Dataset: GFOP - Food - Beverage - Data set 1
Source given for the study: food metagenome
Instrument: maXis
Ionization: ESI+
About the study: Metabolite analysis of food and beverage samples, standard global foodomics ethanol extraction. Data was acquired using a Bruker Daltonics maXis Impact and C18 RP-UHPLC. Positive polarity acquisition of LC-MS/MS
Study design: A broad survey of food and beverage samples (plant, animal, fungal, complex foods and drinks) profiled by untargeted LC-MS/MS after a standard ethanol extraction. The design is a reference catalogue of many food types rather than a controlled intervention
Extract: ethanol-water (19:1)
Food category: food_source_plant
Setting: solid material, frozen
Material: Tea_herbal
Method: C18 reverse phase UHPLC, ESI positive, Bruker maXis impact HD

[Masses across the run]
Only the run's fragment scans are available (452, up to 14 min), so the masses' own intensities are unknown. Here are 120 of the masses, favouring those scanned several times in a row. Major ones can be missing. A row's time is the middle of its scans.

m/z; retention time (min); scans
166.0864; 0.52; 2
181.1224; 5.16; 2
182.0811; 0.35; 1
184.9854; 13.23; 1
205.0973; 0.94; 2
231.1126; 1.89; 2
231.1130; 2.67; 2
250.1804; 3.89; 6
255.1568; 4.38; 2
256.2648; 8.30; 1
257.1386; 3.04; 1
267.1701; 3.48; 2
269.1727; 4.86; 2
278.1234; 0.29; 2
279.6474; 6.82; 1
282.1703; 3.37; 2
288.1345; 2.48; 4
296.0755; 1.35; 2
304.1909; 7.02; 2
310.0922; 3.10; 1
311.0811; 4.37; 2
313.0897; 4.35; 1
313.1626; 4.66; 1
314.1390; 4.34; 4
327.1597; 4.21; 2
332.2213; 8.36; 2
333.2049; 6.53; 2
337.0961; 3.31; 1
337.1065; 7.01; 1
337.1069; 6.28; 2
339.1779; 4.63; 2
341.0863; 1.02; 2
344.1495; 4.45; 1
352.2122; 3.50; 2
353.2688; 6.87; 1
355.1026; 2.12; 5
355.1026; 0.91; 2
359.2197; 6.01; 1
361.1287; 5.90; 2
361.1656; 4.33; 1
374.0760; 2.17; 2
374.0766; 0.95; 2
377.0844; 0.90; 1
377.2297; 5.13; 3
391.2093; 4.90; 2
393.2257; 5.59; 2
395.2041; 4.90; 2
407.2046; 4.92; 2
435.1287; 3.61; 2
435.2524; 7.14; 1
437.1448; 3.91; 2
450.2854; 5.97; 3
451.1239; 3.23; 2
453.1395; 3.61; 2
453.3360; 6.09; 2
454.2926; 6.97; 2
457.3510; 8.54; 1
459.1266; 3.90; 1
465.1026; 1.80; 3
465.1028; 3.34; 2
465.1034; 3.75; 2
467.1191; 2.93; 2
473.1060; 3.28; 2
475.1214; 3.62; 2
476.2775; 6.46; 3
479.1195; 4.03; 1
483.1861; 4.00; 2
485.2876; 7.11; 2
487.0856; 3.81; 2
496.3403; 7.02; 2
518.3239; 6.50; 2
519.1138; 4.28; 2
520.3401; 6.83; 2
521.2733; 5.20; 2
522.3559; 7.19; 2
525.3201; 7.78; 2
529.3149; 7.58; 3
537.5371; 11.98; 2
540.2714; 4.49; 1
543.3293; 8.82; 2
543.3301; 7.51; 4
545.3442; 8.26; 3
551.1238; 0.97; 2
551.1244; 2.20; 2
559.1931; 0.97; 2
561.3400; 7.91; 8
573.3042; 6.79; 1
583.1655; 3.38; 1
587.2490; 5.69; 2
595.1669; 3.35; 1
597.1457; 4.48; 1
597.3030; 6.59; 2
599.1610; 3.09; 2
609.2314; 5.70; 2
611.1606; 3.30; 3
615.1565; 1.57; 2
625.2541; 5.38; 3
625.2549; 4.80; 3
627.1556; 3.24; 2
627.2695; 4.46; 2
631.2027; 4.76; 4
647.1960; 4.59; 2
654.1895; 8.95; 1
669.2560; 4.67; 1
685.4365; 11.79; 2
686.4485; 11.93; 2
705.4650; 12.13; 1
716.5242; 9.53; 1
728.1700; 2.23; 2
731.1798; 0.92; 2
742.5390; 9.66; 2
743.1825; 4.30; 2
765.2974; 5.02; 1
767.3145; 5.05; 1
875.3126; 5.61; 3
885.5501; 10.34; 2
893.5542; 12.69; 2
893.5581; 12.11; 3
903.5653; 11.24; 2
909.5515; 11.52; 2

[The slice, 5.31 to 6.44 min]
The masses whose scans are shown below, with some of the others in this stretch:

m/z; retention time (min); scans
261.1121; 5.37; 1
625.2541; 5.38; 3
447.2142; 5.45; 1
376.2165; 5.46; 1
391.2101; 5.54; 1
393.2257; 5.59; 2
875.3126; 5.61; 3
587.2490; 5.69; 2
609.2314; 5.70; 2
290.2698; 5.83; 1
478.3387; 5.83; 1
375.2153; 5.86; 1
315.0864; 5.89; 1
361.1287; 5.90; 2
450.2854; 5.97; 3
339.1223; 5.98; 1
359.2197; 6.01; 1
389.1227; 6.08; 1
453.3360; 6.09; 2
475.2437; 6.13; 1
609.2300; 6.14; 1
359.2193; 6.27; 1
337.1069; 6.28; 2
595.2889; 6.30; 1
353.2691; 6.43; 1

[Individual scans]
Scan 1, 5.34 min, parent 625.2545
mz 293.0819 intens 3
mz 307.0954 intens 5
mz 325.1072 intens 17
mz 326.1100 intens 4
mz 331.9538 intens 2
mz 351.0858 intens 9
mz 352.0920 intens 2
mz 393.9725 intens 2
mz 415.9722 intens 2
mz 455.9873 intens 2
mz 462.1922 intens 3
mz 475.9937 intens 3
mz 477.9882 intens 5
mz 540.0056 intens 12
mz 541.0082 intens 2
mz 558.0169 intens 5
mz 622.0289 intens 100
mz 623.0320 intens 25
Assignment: Ion formula C36H37N2O8+; adduct and structure open. Some main peaks are unassigned, so the spectrum may be mixed.

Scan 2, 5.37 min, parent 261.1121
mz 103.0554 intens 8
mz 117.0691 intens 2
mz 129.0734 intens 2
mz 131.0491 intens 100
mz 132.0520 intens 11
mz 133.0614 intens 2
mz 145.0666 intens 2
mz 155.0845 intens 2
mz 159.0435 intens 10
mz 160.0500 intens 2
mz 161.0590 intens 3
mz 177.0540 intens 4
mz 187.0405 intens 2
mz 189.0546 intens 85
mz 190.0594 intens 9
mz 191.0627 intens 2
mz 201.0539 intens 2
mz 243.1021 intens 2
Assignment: Likely formula C15H16O4 ([M+H]+, ion C15H17O4+). (p = 0.74). Class: Coumarins and derivatives.
Annotated peaks: 131.0491: C9H7O+ | 159.0435: C10H7O2+ | 189.0546: C11H9O3+
Chance of each structure: Meranzin, COc1ccc2ccc(=O)oc2c1CC(O)C(C)(C)O as [M+H-H2O]+: 0.13 | Isomeranzin, COc1ccc2ccc(=O)oc2c1CC(=O)C(C)C as [M+H]+: 0.09 | Meranzin, COc1ccc2ccc(=O)oc2c1CC1OC1(C)C as [M+H]+: 0.08 | something else: 0.70

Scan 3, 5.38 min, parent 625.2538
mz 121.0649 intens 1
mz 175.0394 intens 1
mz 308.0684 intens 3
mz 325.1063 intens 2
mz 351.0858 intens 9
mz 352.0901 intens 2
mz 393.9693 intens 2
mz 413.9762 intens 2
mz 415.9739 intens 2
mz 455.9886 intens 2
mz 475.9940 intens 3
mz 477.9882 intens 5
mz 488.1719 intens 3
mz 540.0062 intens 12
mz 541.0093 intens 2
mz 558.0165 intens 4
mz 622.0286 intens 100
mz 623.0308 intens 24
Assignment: Ion formula probably C36H37N2O8+. Some main peaks are unassigned, so the spectrum may be mixed.

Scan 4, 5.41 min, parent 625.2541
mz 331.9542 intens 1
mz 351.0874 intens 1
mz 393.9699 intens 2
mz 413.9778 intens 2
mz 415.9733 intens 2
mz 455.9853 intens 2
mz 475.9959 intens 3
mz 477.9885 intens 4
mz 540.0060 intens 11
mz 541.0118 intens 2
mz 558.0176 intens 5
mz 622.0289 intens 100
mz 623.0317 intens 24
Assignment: Ion formula probably C36H37N2O8+. Some main peaks are unassigned, so the spectrum may be mixed.

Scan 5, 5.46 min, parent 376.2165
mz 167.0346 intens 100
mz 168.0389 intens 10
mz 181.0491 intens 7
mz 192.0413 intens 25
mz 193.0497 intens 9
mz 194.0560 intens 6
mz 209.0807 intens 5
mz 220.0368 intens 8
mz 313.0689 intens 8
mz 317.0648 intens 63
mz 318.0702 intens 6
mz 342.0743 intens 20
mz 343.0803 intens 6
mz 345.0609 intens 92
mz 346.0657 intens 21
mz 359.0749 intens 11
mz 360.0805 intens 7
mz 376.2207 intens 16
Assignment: Ion formula probably C20H32NaO5+. The selected precursor is its M+1 isotope peak.

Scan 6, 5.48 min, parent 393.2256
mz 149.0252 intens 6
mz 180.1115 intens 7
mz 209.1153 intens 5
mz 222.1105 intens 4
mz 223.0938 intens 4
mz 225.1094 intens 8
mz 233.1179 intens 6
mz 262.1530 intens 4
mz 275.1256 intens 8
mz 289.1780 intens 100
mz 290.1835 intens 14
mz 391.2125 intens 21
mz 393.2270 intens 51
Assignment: Ion formula probably C20H34NaO6+. (p = 0.56).
Annotated peaks: 209.1153: C10H18NaO3+ | 225.1094: C10H18NaO4+ | 275.1256: C14H20NaO4+ | 289.1780: C16H26NaO3+ | 393.2270: C20H34NaO6+ precursor

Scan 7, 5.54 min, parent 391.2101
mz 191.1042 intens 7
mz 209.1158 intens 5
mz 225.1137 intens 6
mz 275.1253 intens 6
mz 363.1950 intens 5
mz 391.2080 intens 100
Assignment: Ion formula probably C20H32NaO6+. (p = 0.54).
Annotated peaks: 191.1042: C10H16NaO2+ | 209.1158: C10H18NaO3+ | 275.1253: C14H20NaO4+ | 391.2080: C20H32NaO6+ precursor

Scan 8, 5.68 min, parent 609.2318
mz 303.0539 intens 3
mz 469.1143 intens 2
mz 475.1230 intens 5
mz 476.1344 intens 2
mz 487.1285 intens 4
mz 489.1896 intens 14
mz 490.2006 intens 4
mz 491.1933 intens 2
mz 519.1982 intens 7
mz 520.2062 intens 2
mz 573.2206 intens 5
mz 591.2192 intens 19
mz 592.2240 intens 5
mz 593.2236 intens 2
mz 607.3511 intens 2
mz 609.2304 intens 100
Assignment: Likely formula C31H38O11 ([M+Na]+, ion C31H38NaO11+). (p = 0.87).
Annotated peaks: 469.1143: C24H21O10+ | 490.2006: C29H30O7+• | 519.1982: C28H32NaO8+ | 520.2062: C28H33NaO8+• | 591.2192: C31H36NaO10+ | 609.2304: C31H38NaO11+ precursor

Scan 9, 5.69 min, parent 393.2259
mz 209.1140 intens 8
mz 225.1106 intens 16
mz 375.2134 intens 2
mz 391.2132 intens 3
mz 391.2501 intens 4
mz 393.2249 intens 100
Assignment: No formula scored well. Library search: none.

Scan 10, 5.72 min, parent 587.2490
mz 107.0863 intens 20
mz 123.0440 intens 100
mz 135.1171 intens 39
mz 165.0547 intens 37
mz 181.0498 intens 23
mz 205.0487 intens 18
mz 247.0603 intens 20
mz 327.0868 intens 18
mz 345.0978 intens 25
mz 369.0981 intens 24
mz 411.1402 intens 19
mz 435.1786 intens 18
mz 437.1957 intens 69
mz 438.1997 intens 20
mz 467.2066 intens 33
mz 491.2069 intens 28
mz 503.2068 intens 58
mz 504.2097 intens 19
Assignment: Comes out with scan 8, and the two masses fit one molecule, C31H38O11, as [M+Na]+ there and [M+H]+ here. That would make the ion C31H39O11+.
Annotated peaks: 107.0863: C8H11+ | 123.0440: C7H7O2+ | 135.1171: C10H15+ | 165.0547: C9H9O3+ | 181.0498: C9H9O4+ | 247.0603: C13H11O5+ | 327.0868: C18H15O6+ | 345.0978: C18H17O7+ | 369.0981: C20H17O7+ | 437.1957: C26H29O6+ | 467.2066: C27H31O7+ | 491.2069: C29H31O7+ | 503.2068: C30H31O7+

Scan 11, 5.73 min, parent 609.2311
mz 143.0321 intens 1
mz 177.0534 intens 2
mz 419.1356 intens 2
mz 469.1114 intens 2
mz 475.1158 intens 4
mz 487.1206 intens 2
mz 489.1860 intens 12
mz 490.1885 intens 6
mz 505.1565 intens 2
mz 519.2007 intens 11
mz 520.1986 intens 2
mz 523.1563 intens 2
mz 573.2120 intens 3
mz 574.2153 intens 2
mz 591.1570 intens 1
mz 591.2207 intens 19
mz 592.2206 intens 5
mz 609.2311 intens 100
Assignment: Likely formula C31H38O11 ([M+Na]+, ion C31H38NaO11+). (p = 0.87).
Annotated peaks: 143.0321: C4H8NaO4+ | 419.1356: C21H23O9+ | 469.1114: C22H22NaO10+ | 487.1206: C22H24NaO11+ | 523.1563: C26H28NaO10+ | 591.2207: C31H36NaO10+ | 609.2311: C31H38NaO11+ precursor

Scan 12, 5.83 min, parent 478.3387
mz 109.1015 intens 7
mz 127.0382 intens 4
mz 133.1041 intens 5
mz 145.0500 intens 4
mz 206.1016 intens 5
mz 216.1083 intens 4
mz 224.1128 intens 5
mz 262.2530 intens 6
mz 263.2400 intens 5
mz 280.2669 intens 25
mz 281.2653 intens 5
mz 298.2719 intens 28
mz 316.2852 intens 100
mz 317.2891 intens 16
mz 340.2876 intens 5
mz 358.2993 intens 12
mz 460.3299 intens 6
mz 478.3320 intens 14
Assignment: Mass differences fit C6H10O5 to 316.2852. Low-mass fragments fit 109.1015 C8H13+. No formula scored well. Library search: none.

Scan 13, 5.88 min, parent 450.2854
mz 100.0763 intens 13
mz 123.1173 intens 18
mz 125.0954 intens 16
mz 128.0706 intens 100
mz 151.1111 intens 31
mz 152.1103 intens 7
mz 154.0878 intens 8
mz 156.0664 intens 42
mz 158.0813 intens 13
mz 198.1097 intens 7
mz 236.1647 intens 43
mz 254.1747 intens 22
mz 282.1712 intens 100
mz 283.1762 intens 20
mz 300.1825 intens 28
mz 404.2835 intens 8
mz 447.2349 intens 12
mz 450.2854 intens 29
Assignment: Ion formula probably C25H40NO6+. (p = 0.54).
Annotated peaks: 100.0763: C5H10NO+ | 123.1173: C9H15+ | 125.0954: C8H13O+ | 128.0706: C6H10NO2+ | 151.1111: C10H15O+ | 156.0664: C7H10NO3+ | 158.0813: C7H12NO3+ | 236.1647: C14H22NO2+ | 254.1747: C14H24NO3+ | 282.1712: C15H24NO4+ | 450.2854: C25H40NO6+ precursor

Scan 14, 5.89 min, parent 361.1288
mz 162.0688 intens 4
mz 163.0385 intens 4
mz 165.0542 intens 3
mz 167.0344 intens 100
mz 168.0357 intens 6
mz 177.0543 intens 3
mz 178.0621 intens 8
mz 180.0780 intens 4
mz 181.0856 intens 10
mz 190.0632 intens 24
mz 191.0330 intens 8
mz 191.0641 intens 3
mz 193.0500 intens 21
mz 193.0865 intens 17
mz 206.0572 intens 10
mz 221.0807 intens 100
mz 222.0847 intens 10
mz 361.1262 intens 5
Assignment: [M+H]+ of C19H20O7; a weak lead is COc1cc(O)c2c(c1)OC(c1cc(OC)c(OC)c(OC)c1)CC2=O or something close to it. (p = 0.50).
Annotated peaks: 167.0344: C8H7O4+ | 181.0856: C10H13O3+ | 190.0632: C11H10O3+• | 193.0500: C10H9O4+ | 193.0865: C11H13O3+ | 206.0572: C11H10O4+• | 221.0807: C12H13O4+ | 361.1262: C19H21O7+ precursor
Chance of each structure for C19H20O7 [M+H]+: COc1cc(O)c2c(c1)OC(c1cc(OC)c(OC)c(OC)c1)CC2=O: 0.31 | something else: 0.69

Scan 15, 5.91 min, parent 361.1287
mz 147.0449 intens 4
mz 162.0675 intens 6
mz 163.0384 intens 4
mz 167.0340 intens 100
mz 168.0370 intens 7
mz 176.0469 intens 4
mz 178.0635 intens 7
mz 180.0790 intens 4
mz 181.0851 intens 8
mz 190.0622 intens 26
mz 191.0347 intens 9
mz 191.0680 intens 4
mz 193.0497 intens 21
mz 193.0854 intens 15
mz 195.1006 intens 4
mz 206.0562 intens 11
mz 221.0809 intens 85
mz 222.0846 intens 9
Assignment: [M+H]+ of C19H20O7; a weak lead is COc1cc(O)c2c(c1)OC(c1cc(OC)c(OC)c(OC)c1)CC2=O or something close to it. (p = 0.50).
Annotated peaks: 147.0449: C9H7O2+ | 163.0384: C9H7O3+ | 167.0340: C8H7O4+ | 190.0622: C11H10O3+• | 191.0347: C10H7O4+ | 193.0497: C10H9O4+ | 193.0854: C11H13O3+ | 221.0809: C12H13O4+
Chance of each structure for C19H20O7 [M+H]+: COc1cc(O)c2c(c1)OC(c1cc(OC)c(OC)c(OC)c1)CC2=O: 0.31 | something else: 0.69

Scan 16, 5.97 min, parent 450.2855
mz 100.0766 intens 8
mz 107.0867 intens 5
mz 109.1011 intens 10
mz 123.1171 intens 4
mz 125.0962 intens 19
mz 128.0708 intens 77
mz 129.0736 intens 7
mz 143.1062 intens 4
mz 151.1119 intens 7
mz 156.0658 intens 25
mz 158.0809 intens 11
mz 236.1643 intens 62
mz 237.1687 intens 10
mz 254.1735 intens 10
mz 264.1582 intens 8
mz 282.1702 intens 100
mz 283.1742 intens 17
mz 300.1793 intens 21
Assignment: Ion formula probably C25H40NO6+. (p = 0.54).
Annotated peaks: 100.0766: C5H10NO+ | 109.1011: C8H13+ | 123.1171: C9H15+ | 125.0962: C8H13O+ | 128.0708: C6H10NO2+ | 143.1062: C8H15O2+ | 151.1119: C10H15O+ | 156.0658: C7H10NO3+ | 158.0809: C7H12NO3+ | 236.1643: C14H22NO2+ | 282.1702: C15H24NO4+

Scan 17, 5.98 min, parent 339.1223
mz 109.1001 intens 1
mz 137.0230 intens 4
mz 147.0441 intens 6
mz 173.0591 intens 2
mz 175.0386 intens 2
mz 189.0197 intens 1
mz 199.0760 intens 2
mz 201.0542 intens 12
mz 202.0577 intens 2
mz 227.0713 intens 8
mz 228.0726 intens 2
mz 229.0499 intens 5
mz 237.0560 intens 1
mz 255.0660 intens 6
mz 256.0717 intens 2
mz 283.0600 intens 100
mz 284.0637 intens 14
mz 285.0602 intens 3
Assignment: Ion formula C20H19O5+; adduct and structure open. (p = 1.00).
Annotated peaks: 137.0230: C7H5O3+ | 147.0441: C9H7O2+ | 201.0542: C12H9O3+ | 227.0713: C14H11O3+ | 229.0499: C13H9O4+ | 255.0660: C15H11O4+ | 283.0600: C16H11O5+

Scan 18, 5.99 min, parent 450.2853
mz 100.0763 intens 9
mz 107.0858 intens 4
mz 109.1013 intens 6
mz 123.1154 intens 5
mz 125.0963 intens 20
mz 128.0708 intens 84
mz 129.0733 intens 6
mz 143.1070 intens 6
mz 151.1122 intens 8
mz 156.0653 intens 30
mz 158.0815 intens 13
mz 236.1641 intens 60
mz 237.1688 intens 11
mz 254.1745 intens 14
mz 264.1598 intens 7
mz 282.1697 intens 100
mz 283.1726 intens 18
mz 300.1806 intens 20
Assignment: Ion formula probably C25H40NO6+. (p = 0.54).
Annotated peaks: 100.0763: C5H10NO+ | 107.0858: C8H11+ | 109.1013: C8H13+ | 125.0963: C8H13O+ | 128.0708: C6H10NO2+ | 143.1070: C8H15O2+ | 151.1122: C10H15O+ | 156.0653: C7H10NO3+ | 158.0815: C7H12NO3+ | 236.1641: C14H22NO2+ | 254.1745: C14H24NO3+ | 264.1598: C15H22NO3+ | 282.1697: C15H24NO4+ | 300.1806: C15H26NO5+

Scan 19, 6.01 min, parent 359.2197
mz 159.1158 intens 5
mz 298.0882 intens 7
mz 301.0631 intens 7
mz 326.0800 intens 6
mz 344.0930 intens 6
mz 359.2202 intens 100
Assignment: Ion formula probably C20H32NaO4+.

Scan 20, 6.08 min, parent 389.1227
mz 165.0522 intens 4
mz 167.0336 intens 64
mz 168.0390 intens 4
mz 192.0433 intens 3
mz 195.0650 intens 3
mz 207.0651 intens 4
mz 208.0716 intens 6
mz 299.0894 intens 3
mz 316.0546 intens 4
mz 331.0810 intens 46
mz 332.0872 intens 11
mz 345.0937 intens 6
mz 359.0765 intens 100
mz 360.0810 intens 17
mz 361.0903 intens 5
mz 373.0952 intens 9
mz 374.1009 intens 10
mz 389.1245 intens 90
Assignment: Likely formula C20H20O8 ([M+H]+, ion C20H21O8+). (p = 0.81). Class: Flavonoids.
Annotated peaks: 167.0336: C8H7O4+ | 331.0810: C17H15O7+ | 359.0765: C18H15O8+ | 389.1245: C20H21O8+ precursor
Chance of each structure for C20H20O8 [M+H]+: 5-Demethylnobiletin, COc1ccc(-c2cc(=O)c3c(O)c(OC)c(OC)c(OC)c3o2)cc1OC: 0.12 | Artemetin, COc1ccc(-c2oc3cc(OC)c(OC)c(O)c3c(=O)c2OC)cc1OC: 0.06 | 5-Hydroxy-3,7,2',4',5'-pentamethoxyflavone, COc1cc(O)c2c(=O)c(OC)c(-c3cc(OC)c(OC)cc3OC)oc2c1: 0.05 | something else: 0.77

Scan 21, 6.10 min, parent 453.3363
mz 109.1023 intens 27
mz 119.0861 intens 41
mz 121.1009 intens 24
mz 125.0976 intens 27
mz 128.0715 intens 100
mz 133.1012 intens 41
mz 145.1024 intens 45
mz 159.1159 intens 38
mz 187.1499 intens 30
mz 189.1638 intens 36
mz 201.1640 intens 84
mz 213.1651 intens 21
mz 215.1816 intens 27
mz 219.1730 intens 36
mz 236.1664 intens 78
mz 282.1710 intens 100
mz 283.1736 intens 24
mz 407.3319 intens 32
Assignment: Ion formula C30H45O3+; adduct and structure open.

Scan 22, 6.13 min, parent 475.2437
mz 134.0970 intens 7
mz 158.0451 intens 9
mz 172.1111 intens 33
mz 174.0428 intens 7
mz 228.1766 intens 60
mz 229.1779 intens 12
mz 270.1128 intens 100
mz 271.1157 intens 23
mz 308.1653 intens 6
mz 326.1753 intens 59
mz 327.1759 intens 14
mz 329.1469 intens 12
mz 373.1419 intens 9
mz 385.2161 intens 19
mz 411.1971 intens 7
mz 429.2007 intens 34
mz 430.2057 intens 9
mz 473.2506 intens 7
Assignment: Mass differences fit C2H6O to 429.2007. Low-mass fragments fit 158.0451 C6H8NO4+, 134.0970 C9H12N+. No formula scored well. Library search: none.

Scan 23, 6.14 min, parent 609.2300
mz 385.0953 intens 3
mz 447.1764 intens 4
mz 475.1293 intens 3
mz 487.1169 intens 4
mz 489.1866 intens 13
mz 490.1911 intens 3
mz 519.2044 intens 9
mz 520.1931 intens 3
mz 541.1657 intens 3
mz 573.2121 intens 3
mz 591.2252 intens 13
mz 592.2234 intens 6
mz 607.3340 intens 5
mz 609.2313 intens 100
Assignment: Ion formula probably C31H38NaO11+.

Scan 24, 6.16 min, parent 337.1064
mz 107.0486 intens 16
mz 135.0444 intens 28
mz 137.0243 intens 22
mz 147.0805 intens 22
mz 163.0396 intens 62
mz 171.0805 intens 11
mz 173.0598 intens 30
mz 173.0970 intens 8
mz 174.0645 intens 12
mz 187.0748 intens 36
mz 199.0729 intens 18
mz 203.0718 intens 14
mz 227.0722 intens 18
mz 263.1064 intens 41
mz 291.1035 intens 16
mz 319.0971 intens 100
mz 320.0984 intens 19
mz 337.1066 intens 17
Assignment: Mass differences fit C2H2O3 to 263.1064. No formula scored well. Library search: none.

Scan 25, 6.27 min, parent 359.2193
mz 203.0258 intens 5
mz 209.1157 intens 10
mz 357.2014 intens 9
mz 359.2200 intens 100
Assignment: Ion formula C20H32NaO4+; adduct and structure open.

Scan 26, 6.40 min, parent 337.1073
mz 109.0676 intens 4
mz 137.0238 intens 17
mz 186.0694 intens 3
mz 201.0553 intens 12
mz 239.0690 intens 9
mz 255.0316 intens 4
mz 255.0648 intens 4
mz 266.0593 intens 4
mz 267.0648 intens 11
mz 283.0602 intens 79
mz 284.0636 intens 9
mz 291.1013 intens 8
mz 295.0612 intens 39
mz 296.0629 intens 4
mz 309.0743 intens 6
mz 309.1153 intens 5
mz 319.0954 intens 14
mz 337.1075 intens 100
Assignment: [M+H]+ of C20H16O5. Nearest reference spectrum Glabrone, CC1(C)C=Cc2c(ccc(-c3coc4cc(O)ccc4c3=O)c2O)O1; the fit is partial, so an isomer is as likely. (Phenylpropanoids and polyketides / Isoflavonoids).
Annotated peaks: 137.0238: C7H5O3+ | 201.0553: C12H9O3+ | 255.0648: C15H11O4+ | 267.0648: C16H11O4+ | 283.0602: C16H11O5+ | 291.1013: C19H15O3+ | 295.0612: C17H11O5+ | 337.1075: C20H17O5+ precursor

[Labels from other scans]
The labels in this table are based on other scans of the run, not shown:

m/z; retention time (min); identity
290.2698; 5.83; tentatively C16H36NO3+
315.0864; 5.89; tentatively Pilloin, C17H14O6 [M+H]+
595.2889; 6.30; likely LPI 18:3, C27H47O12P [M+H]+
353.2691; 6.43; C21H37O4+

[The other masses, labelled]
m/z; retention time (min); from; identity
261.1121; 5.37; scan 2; probably C15H16O4 [M+H]+
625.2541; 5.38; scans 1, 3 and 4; probably C36H37N2O8+ (the spectrum may be mixed)
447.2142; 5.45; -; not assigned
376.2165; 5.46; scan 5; perhaps an isotope peak of C20H32NaO5+
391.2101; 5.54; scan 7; tentatively C20H32NaO6+
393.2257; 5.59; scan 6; tentatively C20H34NaO6+
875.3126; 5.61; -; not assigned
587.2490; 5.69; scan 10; probably C31H38O11 [M+H]+
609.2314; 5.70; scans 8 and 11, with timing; probably [M+Na]+ of the molecule that gives 587.2490 (C31H38O11)
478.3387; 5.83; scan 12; not assigned
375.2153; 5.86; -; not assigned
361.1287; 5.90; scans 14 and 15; tentatively COc1cc(O)c2c(c1)OC(c1cc(OC)c(OC)c(OC)c1)CC2=O or an isomer, C19H20O7 [M+H]+
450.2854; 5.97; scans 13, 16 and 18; tentatively C25H40NO6+
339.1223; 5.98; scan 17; C20H19O5+
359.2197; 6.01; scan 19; tentatively C20H32NaO4+
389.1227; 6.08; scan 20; probably C20H20O8 [M+H]+
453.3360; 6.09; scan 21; probably C30H45O3+
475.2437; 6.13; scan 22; not assigned
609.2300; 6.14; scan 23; tentatively C31H38NaO11+
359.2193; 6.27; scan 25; probably C20H32NaO4+
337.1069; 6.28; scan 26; tentatively Glabrone or an isomer, C20H16O5 [M+H]+

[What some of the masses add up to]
- At 5.69 min, 2 masses probably come from one molecule, C31H38O11: 587.2490 [M+H]+ and 609.2314 [M+Na]+.